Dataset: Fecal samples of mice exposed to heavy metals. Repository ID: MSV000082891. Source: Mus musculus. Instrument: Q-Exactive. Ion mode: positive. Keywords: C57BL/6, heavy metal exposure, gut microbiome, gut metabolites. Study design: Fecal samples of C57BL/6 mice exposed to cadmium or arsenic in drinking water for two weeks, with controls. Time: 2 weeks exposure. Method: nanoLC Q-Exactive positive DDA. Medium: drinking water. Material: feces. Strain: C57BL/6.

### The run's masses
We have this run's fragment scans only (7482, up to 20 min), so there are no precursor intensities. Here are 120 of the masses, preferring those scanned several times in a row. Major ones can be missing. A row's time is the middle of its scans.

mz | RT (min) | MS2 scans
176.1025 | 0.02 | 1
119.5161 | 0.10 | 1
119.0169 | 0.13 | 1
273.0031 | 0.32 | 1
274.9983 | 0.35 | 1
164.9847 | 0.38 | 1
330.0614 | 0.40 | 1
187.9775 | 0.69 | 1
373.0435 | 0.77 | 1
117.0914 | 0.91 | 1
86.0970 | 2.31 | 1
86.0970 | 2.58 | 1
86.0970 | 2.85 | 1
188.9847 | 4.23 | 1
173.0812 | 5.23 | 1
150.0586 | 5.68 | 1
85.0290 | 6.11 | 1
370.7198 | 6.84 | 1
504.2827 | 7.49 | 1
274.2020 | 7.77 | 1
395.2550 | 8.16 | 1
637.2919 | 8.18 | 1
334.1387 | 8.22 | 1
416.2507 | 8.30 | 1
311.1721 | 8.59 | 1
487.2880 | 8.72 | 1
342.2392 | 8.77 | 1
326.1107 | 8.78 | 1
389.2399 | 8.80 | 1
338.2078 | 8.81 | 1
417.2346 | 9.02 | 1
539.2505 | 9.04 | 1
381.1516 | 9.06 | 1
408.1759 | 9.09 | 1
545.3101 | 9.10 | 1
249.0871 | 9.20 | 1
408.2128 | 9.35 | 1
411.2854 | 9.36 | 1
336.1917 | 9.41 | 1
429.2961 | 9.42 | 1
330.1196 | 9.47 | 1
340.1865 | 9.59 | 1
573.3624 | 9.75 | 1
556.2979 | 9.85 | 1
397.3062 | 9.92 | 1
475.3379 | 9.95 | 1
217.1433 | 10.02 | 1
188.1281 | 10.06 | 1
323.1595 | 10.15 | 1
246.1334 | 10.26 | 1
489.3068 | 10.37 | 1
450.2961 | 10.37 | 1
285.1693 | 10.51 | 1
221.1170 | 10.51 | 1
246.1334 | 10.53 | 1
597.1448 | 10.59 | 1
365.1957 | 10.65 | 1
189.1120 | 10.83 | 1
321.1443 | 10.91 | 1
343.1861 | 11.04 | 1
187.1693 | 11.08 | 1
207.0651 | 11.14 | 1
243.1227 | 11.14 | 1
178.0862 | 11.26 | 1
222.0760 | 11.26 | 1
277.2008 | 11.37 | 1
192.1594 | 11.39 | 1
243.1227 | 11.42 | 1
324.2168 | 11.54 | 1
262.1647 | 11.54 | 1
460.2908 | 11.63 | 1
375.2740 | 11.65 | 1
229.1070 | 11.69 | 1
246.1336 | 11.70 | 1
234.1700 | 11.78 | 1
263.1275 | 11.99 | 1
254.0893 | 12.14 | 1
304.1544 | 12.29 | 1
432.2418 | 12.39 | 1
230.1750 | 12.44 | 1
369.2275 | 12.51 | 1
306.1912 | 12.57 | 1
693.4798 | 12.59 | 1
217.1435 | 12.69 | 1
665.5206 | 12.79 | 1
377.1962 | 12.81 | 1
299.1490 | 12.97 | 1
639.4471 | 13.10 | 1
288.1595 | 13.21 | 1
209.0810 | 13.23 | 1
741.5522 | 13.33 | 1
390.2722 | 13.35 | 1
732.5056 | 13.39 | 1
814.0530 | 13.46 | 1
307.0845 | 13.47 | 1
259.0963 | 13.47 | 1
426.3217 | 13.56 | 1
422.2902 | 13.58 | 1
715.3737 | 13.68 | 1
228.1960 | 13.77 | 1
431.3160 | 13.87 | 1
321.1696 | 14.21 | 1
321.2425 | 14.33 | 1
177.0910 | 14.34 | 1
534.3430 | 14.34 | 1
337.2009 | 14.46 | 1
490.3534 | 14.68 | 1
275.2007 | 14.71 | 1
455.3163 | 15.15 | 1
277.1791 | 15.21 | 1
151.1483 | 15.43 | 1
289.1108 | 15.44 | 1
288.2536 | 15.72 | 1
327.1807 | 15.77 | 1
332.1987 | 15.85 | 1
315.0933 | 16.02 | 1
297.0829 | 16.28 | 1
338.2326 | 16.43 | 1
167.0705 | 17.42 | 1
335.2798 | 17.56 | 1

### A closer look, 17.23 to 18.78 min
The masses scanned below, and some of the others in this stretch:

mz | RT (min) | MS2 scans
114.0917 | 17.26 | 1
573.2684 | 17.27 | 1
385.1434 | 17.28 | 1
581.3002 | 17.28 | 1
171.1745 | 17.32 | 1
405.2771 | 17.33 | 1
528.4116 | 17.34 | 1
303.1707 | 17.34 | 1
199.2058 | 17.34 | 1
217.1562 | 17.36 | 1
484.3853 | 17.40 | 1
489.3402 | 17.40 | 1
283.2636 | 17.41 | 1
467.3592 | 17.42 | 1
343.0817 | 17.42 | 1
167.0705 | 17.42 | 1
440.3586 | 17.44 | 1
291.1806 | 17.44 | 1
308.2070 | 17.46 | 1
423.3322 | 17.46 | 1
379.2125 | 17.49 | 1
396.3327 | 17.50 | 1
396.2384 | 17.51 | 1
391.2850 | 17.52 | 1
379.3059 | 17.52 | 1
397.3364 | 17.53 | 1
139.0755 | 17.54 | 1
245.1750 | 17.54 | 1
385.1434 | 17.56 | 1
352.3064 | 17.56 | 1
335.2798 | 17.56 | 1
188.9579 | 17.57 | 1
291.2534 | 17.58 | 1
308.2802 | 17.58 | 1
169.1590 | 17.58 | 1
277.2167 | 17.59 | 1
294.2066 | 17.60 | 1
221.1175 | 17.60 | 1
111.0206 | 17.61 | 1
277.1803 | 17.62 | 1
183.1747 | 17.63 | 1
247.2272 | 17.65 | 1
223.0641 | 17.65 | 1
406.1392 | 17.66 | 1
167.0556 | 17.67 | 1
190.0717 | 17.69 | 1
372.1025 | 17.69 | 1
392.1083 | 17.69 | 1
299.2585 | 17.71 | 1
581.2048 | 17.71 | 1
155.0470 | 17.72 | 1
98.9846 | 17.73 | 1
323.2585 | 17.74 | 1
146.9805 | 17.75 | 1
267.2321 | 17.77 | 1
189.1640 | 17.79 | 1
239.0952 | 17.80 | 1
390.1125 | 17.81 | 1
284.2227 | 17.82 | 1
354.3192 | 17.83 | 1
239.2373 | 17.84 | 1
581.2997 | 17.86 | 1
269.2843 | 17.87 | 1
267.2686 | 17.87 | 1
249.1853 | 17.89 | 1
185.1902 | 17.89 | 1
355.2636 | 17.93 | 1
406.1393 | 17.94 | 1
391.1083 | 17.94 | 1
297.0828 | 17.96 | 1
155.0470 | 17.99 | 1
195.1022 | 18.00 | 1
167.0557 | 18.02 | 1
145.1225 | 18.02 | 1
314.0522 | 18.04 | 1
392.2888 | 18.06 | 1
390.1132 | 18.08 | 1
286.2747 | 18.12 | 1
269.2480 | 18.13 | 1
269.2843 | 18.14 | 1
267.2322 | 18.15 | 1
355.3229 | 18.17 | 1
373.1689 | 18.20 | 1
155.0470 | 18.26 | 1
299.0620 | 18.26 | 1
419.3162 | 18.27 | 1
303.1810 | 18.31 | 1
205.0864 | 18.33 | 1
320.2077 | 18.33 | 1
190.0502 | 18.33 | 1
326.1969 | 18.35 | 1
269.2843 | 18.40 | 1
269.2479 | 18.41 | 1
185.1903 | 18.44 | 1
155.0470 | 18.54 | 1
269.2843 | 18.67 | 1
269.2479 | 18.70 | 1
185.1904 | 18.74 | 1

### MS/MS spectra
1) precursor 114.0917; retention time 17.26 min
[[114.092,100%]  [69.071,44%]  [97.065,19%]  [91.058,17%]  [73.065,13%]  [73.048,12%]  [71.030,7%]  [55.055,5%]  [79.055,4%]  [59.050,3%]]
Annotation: Tentative composition C6H12NO+. Another ion of the same compound would help confirm this. (p = 0.58).
Annotated peaks: 114.092 = C6H12NO+ precursor; 97.065 = C6H9O+ loss of NH3; 79.055 = C6H7+ loss of H2O + NH3; 73.065 = C4H9O+ loss of C2H3N; 69.071 = C5H9+ loss of CH3NO; 59.050 = C3H7O+ loss of C3H5N; 55.055 = C4H7+ loss of C2H5NO

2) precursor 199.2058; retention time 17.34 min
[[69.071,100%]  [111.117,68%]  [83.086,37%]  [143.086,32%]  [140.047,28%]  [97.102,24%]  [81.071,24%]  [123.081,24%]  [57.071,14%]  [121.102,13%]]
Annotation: Ion C13H27O+, likely [M+H]+ of C13H26O; structure open. (p = 0.91).
Annotated peaks: 111.117 = C8H15+ loss of C5H12O; 97.102 = C7H13+ loss of C6H14O; 83.086 = C6H11+ loss of C7H16O; 81.071 = C6H9+; 69.071 = C5H9+ loss of C8H18O; 57.071 = C4H9+ loss of C9H18O

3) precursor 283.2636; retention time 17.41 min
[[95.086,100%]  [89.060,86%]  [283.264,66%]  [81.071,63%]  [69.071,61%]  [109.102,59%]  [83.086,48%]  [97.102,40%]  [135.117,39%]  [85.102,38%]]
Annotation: Ion C18H35O2+, likely [M+H]+ of C18H34O2; structure open. (p = 0.82).
Annotated peaks: 283.264 = C18H35O2+ precursor; 135.117 = C10H15+; 109.102 = C8H13+ loss of C10H22O2; 97.102 = C7H13+ loss of C11H22O2; 95.086 = C7H11+ loss of C11H24O2; 85.102 = C6H13+ loss of C12H22O2; 83.086 = C6H11+; 81.071 = C6H9+; 69.071 = C5H9+

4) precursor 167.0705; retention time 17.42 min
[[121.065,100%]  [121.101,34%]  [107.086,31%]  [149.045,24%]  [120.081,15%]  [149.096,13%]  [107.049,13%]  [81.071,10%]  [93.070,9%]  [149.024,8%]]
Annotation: Precursor loses CH2O2 to 121.065, C2H4O2 to 107.049. Low-mass fragments fit 107.086 C8H11+, 93.070 C7H9+, 81.071 C6H9+.

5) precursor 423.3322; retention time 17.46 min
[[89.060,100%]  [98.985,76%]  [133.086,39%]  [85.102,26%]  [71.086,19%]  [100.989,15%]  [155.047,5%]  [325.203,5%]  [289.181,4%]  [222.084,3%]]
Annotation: Tentatively CCCCCCCCCCOCCOCCOCCOCCOCCOCCO or a related isomer (C22H46O7, [M+H]+). (p = 0.67). Likely class: Organooxygen compounds.
Annotated peaks: 133.086 = C6H13O3+; 89.060 = C4H9O2+; 85.102 = C6H13+; 71.086 = C5H11+

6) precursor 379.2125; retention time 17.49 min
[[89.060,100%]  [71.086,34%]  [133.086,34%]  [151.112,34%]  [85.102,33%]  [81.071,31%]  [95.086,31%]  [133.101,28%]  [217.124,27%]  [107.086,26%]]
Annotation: Tentative composition C21H31O6+. Another ion of the same compound would help confirm this. (p = 0.73).
Annotated peaks: 217.124 = C14H17O2+ loss of C7H14O4; 151.112 = C10H15O+; 133.101 = C10H13+; 107.086 = C8H11+; 95.086 = C7H11+; 85.102 = C6H13+; 81.071 = C6H9+; 71.086 = C5H11+

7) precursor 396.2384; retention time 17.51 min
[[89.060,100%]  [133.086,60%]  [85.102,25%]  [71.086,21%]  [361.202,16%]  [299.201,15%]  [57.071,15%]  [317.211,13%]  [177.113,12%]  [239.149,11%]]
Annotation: Ion C21H34NO6+, likely [M+NH4]+ of C21H30O6; structure open. A better scan would help confirm this. (p = 0.87).
Annotated peaks: 361.202 = C21H29O5+ loss of H2O + NH3; 317.211 = C20H29O3+ loss of CH5NO3; 299.201 = C20H27O2+; 239.149 = C10H23O6+ loss of C11H11N; 85.102 = C6H13+; 71.086 = C5H11+; 57.071 = C4H9+

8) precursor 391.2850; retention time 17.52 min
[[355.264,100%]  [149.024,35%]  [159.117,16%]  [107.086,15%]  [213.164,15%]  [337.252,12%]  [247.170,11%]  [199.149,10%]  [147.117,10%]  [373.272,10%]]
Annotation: [M+H]+ of C24H38O4; probably 12-Ketolithocholic acid, CC(CCC(=O)O)C1CCC2C3CCC4CC(O)CCC4(C)C3CC(=O)C12C or a near isomer. (p = 0.73).
Structure candidates for C24H38O4 [M+H]+, most likely first: 12-Ketolithocholic acid, CC(CCC(=O)O)C1CCC2C3CCC4CC(O)CCC4(C)C3CC(=O)C12C 27%; 3beta-Hydroxy-11-oxo-5beta-cholan-24-oic Acid, CC(CCC(=O)O)C1CCC2C3CCC4CC(O)CCC4(C)C3C(=O)CC12C 12%; 3alpha,7beta-Dihydroxy-5beta-chol-22-en-24-oic Acid, CC(C=CC(=O)O)C1CCC2C3C(O)CC4CC(O)CCC4(C)C3CCC12C 6%; 7beta-Hydroxy-12-oxo-5beta-cholan-24-oic Acid, CC(CCC(=O)O)C1CCC2C3C(O)CC4CCCCC4(C)C3CC(=O)C12C 5%; other 50%
Annotated peaks: 355.264 = C24H35O2+ loss of 2 H2O; 337.252 = C24H33O+ loss of 3 H2O; 247.170 = C16H23O2+ loss of C8H16O2; 213.164 = C16H21+ loss of C8H18O4; 199.149 = C15H19+ loss of C9H20O4; 159.117 = C12H15+; 149.024 = C8H5O3+; 147.117 = C11H15+; 107.086 = C8H11+

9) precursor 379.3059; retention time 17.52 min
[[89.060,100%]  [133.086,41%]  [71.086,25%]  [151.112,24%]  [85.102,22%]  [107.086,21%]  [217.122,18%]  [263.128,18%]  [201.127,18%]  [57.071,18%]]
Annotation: Ion C20H43O6+, likely [M+H]+ of C20H42O6; structure open. A better scan would help confirm this. (p = 0.74).
Structure candidates for C20H42O6 [M+H]+, most likely first: 2-[2-[2-[2-(2-decoxyethoxy)ethoxy]ethoxy]ethoxy]ethanol, CCCCCCCCCCOCCOCCOCCOCCOCCO 26%; CCCCCCC(C)CCOCCOCCOCCOCCOCCO 4%; CC(C)CCCCCCCOCCOCCOCCOCCOCCO 4%; CCCCCCCCC(C)OCCOCCOCCOCCOCCO 4%; CCCCCC(C)CCCOCCOCCOCCOCCOCCO 3%; other 59%
Annotated peaks: 151.112 = C10H15O+; 133.086 = C6H13O3+; 107.086 = C8H11+; 89.060 = C4H9O2+; 85.102 = C6H13+; 71.086 = C5H11+; 57.071 = C4H9+

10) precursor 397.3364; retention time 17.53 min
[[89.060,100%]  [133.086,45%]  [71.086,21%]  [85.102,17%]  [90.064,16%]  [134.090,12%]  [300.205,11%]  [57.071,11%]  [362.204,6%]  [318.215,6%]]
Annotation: Ion C20H46NO6+, likely [M+NH4]+ of C20H42O6; structure open. The selected precursor is its M+1 isotope peak. (p = 0.87)

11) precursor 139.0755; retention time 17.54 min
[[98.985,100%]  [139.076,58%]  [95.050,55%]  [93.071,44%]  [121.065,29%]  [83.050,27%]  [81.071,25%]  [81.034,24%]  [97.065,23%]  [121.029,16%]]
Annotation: Ion C8H11O2+, likely [M+H]+ of C8H10O2; structure open. (p = 0.96).
Structure candidates for C8H10O2 [M+H]+, most likely first: 4-Hydroxyphenylethanol, OCCc1ccc(O)cc1 22%; 4-[(1S)-1-hydroxyethyl]phenol, CC(O)c1ccc(O)cc1 8%; OCC(O)c1ccccc1 4%; Anisyl alcohol, COc1ccc(CO)cc1 4%; other 62%
Annotated peaks: 139.076 = C8H11O2+ precursor; 121.065 = C8H9O+ loss of H2O; 97.065 = C6H9O+ loss of C2H2O; 95.050 = C6H7O+ loss of C2H4O; 93.071 = C7H9+ loss of CH2O2; 83.050 = C5H7O+ loss of C3H4O; 81.071 = C6H9+ loss of C2H2O2; 81.034 = C5H5O+ loss of C3H6O

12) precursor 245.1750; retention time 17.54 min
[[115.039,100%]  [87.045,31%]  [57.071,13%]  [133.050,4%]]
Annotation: Ion C13H25O4+, likely [M+H]+ of C13H24O4; structure open. (p = 0.81).
Annotated peaks: 133.050 = C5H9O4+ loss of C8H16; 115.039 = C5H7O3+ loss of C8H18O; 87.045 = C4H7O2+ loss of C9H18O2; 57.071 = C4H9+ loss of C9H16O4

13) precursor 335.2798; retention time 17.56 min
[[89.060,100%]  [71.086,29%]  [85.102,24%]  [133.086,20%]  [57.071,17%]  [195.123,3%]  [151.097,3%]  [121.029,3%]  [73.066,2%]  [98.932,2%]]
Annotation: Tentatively 2-[2-[2-(2-decoxyethoxy)ethoxy]ethoxy]ethanol, CCCCCCCCCCOCCOCCOCCOCCO or a related isomer (C18H38O5, [M+H]+). (p = 0.69).
Annotated peaks: 85.102 = C6H13+; 71.086 = C5H11+; 57.071 = C4H9+

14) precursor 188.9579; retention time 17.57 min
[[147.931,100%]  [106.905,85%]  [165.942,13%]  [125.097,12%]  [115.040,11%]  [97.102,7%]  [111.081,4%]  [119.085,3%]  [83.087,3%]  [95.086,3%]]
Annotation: Reads as inorganic or metal-containing ion. (p = 0.80)

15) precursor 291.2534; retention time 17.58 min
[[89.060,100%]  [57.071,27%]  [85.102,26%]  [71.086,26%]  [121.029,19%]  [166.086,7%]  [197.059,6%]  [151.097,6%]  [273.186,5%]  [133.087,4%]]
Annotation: [M+H]+ of C16H34O4; probably 2-[2-(2-decoxyethoxy)ethoxy]ethanol, CCCCCCCCCCOCCOCCOCCO or a near isomer. (p = 0.71).
Annotated peaks: 151.097 = C6H15O4+ loss of C10H20; 85.102 = C6H13+; 71.086 = C5H11+; 57.071 = C4H9+

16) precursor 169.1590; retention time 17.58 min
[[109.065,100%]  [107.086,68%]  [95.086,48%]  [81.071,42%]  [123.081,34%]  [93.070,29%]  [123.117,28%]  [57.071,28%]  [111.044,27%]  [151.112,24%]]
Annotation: Ion C11H21O+, likely [M+H]+ of C11H20O; structure open. (p = 0.87).
Annotated peaks: 123.117 = C9H15+ loss of C2H6O; 107.086 = C8H11+; 95.086 = C7H11+ loss of C4H10O; 81.071 = C6H9+ loss of C5H12O; 57.071 = C4H9+ loss of C7H12O

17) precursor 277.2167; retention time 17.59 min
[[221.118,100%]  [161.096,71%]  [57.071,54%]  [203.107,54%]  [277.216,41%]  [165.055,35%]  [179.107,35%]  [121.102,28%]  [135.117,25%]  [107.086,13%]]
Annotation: Composition C18H29O2+; not identified further. A better scan would help confirm this. (p = 0.98).
Annotated peaks: 277.216 = C18H29O2+ precursor; 179.107 = C11H15O2+ loss of C7H14; 161.096 = C11H13O+ loss of C7H16O; 135.117 = C10H15+ loss of C8H14O2; 121.102 = C9H13+ loss of C9H16O2; 107.086 = C8H11+ loss of C10H18O2; 57.071 = C4H9+

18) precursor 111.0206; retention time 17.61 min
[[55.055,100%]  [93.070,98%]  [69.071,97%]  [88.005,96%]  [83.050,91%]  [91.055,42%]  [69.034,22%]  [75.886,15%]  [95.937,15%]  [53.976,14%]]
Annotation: No annotation.

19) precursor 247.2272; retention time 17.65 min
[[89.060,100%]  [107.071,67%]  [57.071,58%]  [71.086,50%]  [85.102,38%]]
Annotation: Tentatively 2-(2-decoxyethoxy)ethanol, CCCCCCCCCCOCCOCCO or a related isomer (C14H30O3, [M+H]+). (p = 0.69). Likely class: Organooxygen compounds.
Annotated peaks: 107.071 = C4H11O3+ loss of C10H20; 85.102 = C6H13+ loss of C8H18O3; 71.086 = C5H11+ loss of C9H20O3; 57.071 = C4H9+ loss of C10H22O3

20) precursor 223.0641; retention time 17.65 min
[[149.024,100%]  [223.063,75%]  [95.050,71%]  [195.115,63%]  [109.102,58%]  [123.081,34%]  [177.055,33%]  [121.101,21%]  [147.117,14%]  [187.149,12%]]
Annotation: Low-mass fragments fit 95.050 C6H7O+.

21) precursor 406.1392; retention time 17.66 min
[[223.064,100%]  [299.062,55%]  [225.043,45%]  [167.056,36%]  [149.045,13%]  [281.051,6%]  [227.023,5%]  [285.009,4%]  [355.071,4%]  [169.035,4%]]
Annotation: Reads as siloxane background ion. (p = 0.95)

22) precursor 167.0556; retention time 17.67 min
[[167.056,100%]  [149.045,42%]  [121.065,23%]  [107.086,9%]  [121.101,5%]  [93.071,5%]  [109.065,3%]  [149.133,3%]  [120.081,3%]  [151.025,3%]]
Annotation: Reads as siloxane background ion. (p = 0.95)

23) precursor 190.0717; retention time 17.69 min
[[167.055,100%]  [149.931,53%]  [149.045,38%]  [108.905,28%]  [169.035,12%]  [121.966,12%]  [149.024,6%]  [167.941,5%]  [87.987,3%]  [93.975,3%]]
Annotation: Reads as siloxane background ion. (p = 0.95)

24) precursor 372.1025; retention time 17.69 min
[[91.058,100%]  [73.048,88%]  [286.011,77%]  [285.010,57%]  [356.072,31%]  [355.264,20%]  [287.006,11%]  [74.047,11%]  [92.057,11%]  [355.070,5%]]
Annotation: Reads as metal adduct ion. (p = 0.93)

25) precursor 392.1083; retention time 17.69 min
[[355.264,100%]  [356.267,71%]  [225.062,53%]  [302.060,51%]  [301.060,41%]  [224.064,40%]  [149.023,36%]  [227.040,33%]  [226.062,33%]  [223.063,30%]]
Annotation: No confident match or formula.

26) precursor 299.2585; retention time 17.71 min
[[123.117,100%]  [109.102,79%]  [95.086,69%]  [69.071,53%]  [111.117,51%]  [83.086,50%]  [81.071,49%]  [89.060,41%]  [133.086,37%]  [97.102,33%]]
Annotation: Ion C18H35O3+, likely [M+H]+ of C18H34O3; structure open. (p = 0.73).
Annotated peaks: 123.117 = C9H15+ loss of C9H20O3; 111.117 = C8H15+ loss of C10H20O3; 109.102 = C8H13+ loss of C10H22O3; 97.102 = C7H13+; 95.086 = C7H11+; 83.086 = C6H11+; 81.071 = C6H9+; 69.071 = C5H9+

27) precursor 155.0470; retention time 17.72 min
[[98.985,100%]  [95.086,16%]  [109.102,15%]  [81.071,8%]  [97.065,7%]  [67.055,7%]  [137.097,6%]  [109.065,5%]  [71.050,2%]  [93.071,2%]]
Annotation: Precursor loses C4H8 to 98.985. Low-mass fragments fit 67.055 C5H7+. Formula candidates: C4H12O4P+, score 0.34.

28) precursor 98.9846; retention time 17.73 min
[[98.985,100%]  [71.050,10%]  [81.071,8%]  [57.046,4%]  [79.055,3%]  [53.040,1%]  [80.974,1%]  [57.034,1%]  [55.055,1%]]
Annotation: No confident match or formula.

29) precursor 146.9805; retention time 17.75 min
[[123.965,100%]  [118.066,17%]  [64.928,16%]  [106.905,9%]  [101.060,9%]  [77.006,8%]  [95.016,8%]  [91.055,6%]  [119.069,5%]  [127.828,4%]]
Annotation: Reads as inorganic or metal-containing ion. (p = 0.80)

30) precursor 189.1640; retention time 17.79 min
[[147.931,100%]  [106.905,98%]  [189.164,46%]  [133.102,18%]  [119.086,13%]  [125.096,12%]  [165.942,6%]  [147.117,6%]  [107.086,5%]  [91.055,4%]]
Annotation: Tentative composition C14H21+. Some main peaks are unassigned, so the spectrum may be mixed.

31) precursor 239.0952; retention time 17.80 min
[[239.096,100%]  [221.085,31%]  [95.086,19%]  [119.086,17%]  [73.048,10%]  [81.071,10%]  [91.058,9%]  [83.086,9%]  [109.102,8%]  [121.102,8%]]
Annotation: Likely magnesium adduct ion: MgC11H19O2S+. (p = 0.96)

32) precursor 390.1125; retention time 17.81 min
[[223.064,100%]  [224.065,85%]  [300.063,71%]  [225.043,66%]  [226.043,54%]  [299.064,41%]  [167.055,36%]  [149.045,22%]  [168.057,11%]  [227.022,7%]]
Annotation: Reads as siloxane background ion. (p = 0.95)

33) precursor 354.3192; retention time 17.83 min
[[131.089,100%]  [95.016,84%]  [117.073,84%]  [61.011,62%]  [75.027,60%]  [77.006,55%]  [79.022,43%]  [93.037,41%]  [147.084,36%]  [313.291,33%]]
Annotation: No annotation.

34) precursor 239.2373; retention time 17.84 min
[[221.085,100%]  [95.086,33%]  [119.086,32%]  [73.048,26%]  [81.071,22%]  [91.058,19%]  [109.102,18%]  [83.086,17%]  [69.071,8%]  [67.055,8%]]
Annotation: Ion C16H31O+, likely [M+H]+ of C16H30O; structure open.

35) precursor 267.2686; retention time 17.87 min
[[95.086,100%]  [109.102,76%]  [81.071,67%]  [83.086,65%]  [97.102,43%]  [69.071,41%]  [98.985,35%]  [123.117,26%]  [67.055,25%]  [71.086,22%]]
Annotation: A weak lead: FOH 18:2, C18H34O, [M+H]+. (p = 0.53).
Annotated peaks: 123.117 = C9H15+ loss of C9H20O; 109.102 = C8H13+ loss of C10H22O; 97.102 = C7H13+ loss of C11H22O; 95.086 = C7H11+ loss of C11H24O; 83.086 = C6H11+ loss of C12H24O; 81.071 = C6H9+ loss of C12H26O; 71.086 = C5H11+ loss of C13H24O; 69.071 = C5H9+ loss of C13H26O; 67.055 = C5H7+

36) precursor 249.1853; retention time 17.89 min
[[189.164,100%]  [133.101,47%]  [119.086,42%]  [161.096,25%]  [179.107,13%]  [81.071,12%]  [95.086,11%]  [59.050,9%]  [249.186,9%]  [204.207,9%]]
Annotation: Ion C16H25O2+, likely [M+H]+ of C16H24O2; structure open. (p = 0.72).
Annotated peaks: 249.186 = C16H25O2+ precursor; 189.164 = C14H21+ loss of C2H4O2; 179.107 = C11H15O2+ loss of C5H10; 161.096 = C11H13O+ loss of C5H12O; 133.101 = C10H13+ loss of C6H12O2; 119.086 = C9H11+ loss of C7H14O2; 95.086 = C7H11+ loss of C9H14O2; 81.071 = C6H9+ loss of C10H16O2; 59.050 = C3H7O+ loss of C13H18O

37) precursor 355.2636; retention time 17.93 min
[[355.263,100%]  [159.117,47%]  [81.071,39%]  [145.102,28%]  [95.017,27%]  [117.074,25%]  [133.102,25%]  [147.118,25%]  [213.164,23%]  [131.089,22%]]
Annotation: Ion C24H35O2+, likely [M+H-2H2O]+ of C24H38O4; structure open. (p = 0.75).
Structure candidates for C24H38O4 [M+H-2H2O]+, most likely first: 3a,7k-chenodeoxy-cholic-acid, CC(CCC(=O)O)C1CCC2C3C(=O)CC4CC(O)CCC4(C)C3CCC12C 5%; 3alpha,12beta-Dihydroxy-5beta-chol-6-en-24-oic Acid, CC(CCC(=O)O)C1CCC2C3C=CC4CC(O)CCC4(C)C3CC(O)C12C 4%; 7alpha,12alpha-Dihydroxy-5beta-chol-2-en-24-oic Acid, CC(CCC(=O)O)C1CCC2C3C(O)CC4CC=CCC4(C)C3CC(O)C12C 4%; CC(CCC(=O)O)C1CCC2C3CC(=O)C4CC(O)CCC4(C)C3CCC12C 3%; other 84%
Annotated peaks: 355.263 = C24H35O2+ precursor; 213.164 = C16H21+ loss of C8H14O2; 159.117 = C12H15+ loss of C12H20O2; 147.118 = C11H15+; 145.102 = C11H13+; 133.102 = C10H13+; 81.071 = C6H9+

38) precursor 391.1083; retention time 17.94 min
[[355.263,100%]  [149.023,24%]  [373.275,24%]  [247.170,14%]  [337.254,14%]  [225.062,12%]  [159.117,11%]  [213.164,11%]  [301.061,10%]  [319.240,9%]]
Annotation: Low-mass fragments fit 159.117 C12H15+.

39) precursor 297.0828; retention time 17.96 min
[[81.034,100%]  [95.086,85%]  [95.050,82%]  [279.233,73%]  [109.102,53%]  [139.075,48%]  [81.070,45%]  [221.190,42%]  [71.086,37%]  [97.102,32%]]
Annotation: Low-mass fragments fit 95.086 C7H11+, 95.050 C6H7O+, 81.070 C6H9+, 81.034 C5H5O+, 71.086 C5H11+.

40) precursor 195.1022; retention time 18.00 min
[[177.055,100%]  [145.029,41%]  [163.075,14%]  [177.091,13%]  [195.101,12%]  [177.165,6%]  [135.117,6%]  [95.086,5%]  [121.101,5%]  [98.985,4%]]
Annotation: Likely calcium adduct ion: CaC5H19N2O3+. (p = 0.53)

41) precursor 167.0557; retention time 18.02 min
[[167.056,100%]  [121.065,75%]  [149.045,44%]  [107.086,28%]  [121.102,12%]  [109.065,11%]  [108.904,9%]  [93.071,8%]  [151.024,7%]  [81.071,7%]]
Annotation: Reads as siloxane background ion. (p = 0.95)

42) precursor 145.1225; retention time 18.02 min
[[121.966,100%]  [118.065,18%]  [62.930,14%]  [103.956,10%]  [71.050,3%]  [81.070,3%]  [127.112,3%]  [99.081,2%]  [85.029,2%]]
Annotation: Ion C8H17O2+, likely [M+H]+ of C8H16O2; structure open. Some main peaks are unassigned, so the spectrum may be mixed.

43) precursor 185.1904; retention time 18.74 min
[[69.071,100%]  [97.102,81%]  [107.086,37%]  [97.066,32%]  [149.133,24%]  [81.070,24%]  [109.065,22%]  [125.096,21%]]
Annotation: A weak lead: FOH 12:1, C12H24O, [M+H]+. (p = 0.57).
Annotated peaks: 97.102 = C7H13+ loss of C5H12O; 81.070 = C6H9+; 69.071 = C5H9+ loss of C7H16O

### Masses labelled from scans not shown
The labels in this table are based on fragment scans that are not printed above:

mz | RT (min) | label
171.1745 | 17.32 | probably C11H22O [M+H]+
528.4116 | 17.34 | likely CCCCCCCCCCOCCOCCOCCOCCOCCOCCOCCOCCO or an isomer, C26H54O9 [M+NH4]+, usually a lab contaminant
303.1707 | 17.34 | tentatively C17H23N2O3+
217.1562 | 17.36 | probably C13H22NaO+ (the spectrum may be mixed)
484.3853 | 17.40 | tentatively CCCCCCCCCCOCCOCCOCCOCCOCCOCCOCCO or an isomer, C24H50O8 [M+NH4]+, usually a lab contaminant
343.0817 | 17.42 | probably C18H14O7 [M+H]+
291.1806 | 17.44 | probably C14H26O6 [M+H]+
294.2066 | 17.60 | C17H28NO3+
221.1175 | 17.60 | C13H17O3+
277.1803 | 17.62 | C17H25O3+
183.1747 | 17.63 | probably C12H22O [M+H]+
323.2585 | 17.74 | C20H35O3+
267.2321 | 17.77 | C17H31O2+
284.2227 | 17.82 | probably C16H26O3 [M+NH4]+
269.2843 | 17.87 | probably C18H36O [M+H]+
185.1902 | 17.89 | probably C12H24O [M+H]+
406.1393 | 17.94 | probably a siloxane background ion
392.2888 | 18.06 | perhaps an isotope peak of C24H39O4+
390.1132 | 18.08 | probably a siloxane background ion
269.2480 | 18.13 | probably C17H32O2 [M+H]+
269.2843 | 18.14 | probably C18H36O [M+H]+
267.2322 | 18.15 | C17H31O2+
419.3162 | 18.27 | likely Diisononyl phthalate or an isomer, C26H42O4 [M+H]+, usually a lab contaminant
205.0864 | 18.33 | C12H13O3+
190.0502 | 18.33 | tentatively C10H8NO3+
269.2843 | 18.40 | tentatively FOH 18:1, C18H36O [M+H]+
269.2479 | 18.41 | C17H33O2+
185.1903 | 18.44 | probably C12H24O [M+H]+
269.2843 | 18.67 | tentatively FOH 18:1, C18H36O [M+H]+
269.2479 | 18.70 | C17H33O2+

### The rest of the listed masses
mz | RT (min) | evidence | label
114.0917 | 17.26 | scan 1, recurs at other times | tentatively C6H12NO+ (perhaps background, or a peak's tail)
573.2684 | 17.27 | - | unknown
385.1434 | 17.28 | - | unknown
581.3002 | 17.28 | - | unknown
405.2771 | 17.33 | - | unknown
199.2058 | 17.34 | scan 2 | probably C13H26O [M+H]+
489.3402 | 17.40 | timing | probably [M+Na]+ of the molecule that gives 484.3853 (tentatively CCCCCCCCCCOCCOCCOCCOCCOCCOCCOCCO or an isomer), usually a lab contaminant
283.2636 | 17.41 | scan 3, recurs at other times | probably C18H34O2 [M+H]+ (perhaps background, or a peak's tail)
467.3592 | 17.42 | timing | probably [M+H]+ of the molecule that gives 484.3853 (tentatively CCCCCCCCCCOCCOCCOCCOCCOCCOCCOCCO or an isomer), usually a lab contaminant
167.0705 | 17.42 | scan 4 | unknown
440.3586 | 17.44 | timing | probably [M+NH4]+ of the molecule that gives 423.3322 (tentatively CCCCCCCCCCOCCOCCOCCOCCOCCOCCO or an isomer), usually a lab contaminant
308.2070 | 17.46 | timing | probably [M+NH4]+ of the molecule that gives 291.1806 (C14H26O6)
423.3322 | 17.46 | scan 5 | tentatively CCCCCCCCCCOCCOCCOCCOCCOCCOCCO or an isomer, C22H46O7 [M+H]+, usually a lab contaminant
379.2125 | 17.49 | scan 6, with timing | probably [M+H]+ of the molecule that gives 396.2384 (C21H30O6)
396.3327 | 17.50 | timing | probably [M+NH4]+ of the molecule that gives 379.3059 (C20H42O6)
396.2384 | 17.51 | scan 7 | probably C21H30O6 [M+NH4]+
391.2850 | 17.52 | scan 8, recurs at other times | likely 12-Ketolithocholic acid or an isomer, C24H38O4 [M+H]+ (perhaps background, or a peak's tail)
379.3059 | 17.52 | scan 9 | probably C20H42O6 [M+H]+
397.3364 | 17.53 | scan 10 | perhaps an isotope peak of C20H46NO6+
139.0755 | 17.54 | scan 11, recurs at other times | probably C8H10O2 [M+H]+ (perhaps background, or a peak's tail)
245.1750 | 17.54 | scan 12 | probably C13H24O4 [M+H]+
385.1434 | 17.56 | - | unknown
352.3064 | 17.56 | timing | probably [M+NH4]+ of the molecule that gives 335.2798 (C18H38O5), usually a lab contaminant
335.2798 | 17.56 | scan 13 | tentatively 2-[2-[2-(2-decoxyethoxy)ethoxy]ethoxy]ethanol or an isomer, C18H38O5 [M+H]+, usually a lab contaminant
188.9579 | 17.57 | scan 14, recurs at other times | probably an inorganic or metal-containing ion (perhaps background, or a peak's tail)
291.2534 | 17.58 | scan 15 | likely 2-[2-(2-decoxyethoxy)ethoxy]ethanol or an isomer, C16H34O4 [M+H]+, usually a lab contaminant
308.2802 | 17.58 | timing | probably [M+NH4]+ of the molecule that gives 291.2534 (likely 2-[2-(2-decoxyethoxy)ethoxy]ethanol or an isomer), usually a lab contaminant
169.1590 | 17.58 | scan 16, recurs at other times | probably C11H20O [M+H]+ (perhaps background, or a peak's tail)
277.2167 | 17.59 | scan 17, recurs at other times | probably C18H29O2+ (perhaps background, or a peak's tail)
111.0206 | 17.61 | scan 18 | unknown
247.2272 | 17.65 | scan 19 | tentatively 2-(2-decoxyethoxy)ethanol or an isomer, C14H30O3 [M+H]+, usually a lab contaminant
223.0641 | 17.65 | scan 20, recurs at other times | unknown (perhaps background, or a peak's tail)
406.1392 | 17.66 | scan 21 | probably a siloxane background ion
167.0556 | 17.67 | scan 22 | probably a siloxane background ion
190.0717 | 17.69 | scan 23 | probably a siloxane background ion
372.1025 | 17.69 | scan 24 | probably a metal adduct ion
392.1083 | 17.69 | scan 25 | unknown
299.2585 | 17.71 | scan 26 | probably C18H34O3 [M+H]+
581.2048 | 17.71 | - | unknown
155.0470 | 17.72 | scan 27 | unknown
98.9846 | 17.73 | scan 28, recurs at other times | unknown (perhaps background, or a peak's tail)
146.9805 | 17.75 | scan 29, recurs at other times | probably an inorganic or metal-containing ion (perhaps background, or a peak's tail)
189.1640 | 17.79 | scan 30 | tentatively C14H21+ (the spectrum may be mixed)
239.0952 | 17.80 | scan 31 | probably a magnesium adduct ion
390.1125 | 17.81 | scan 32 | probably a siloxane background ion
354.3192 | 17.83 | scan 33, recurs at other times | unknown (perhaps background, or a peak's tail)
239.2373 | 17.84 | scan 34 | probably C16H30O [M+H]+
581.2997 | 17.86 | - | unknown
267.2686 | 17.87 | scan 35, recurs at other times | tentatively FOH 18:2, C18H34O [M+H]+ (perhaps background, or a peak's tail)
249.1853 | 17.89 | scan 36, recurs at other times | probably C16H24O2 [M+H]+ (perhaps background, or a peak's tail)
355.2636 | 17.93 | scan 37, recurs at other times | probably C24H38O4 [M+H-2H2O]+ (perhaps background, or a peak's tail)
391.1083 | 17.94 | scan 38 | unknown
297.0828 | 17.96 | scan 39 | unknown
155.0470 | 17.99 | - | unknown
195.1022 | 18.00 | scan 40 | probably a calcium adduct ion
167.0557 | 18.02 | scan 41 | probably a siloxane background ion
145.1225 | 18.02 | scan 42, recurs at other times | probably C8H16O2 [M+H]+ (the spectrum may be mixed) (perhaps background, or a peak's tail)
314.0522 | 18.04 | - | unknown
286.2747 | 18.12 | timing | probably [M+NH4]+ of the molecule that gives 269.2480 (C17H32O2)
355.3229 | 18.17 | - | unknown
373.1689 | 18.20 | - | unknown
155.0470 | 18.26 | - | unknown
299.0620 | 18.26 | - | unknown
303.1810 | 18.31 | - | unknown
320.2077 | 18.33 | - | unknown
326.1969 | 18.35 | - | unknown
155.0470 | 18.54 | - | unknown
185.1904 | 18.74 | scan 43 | tentatively FOH 12:1, C12H24O [M+H]+

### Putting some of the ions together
- At 17.40 min, 3 masses probably come from one molecule, tentatively CCCCCCCCCCOCCOCCOCCOCCOCCOCCOCCO or an isomer (C24H50O8), usually a lab contaminant: 484.3853 [M+NH4]+, 467.3592 [M+H]+ and 489.3402 [M+Na]+.
- At 17.44 min, 2 masses probably come from one molecule, C14H26O6: 291.1806 [M+H]+ and 308.2070 [M+NH4]+.
- At 17.46 min, 2 masses probably come from one molecule, tentatively CCCCCCCCCCOCCOCCOCCOCCOCCOCCO or an isomer (C22H46O7), usually a lab contaminant: 423.3322 [M+H]+ and 440.3586 [M+NH4]+.
- At 17.51 min, 2 masses probably come from one molecule, C21H30O6: 396.2384 [M+NH4]+ and 379.2125 [M+H]+.
- At 17.52 min, 2 masses probably come from one molecule, C20H42O6: 379.3059 [M+H]+ and 396.3327 [M+NH4]+.
- At 17.56 min, 2 masses probably come from one molecule, tentatively 2-[2-[2-(2-decoxyethoxy)ethoxy]ethoxy]ethanol or an isomer (C18H38O5), usually a lab contaminant: 335.2798 [M+H]+ and 352.3064 [M+NH4]+.
- At 17.58 min, 2 masses probably come from one molecule, likely 2-[2-(2-decoxyethoxy)ethoxy]ethanol or an isomer (C16H34O4), usually a lab contaminant: 291.2534 [M+H]+ and 308.2802 [M+NH4]+.
- At 18.13 min, 2 masses probably come from one molecule, C17H32O2: 269.2480 [M+H]+ and 286.2747 [M+NH4]+.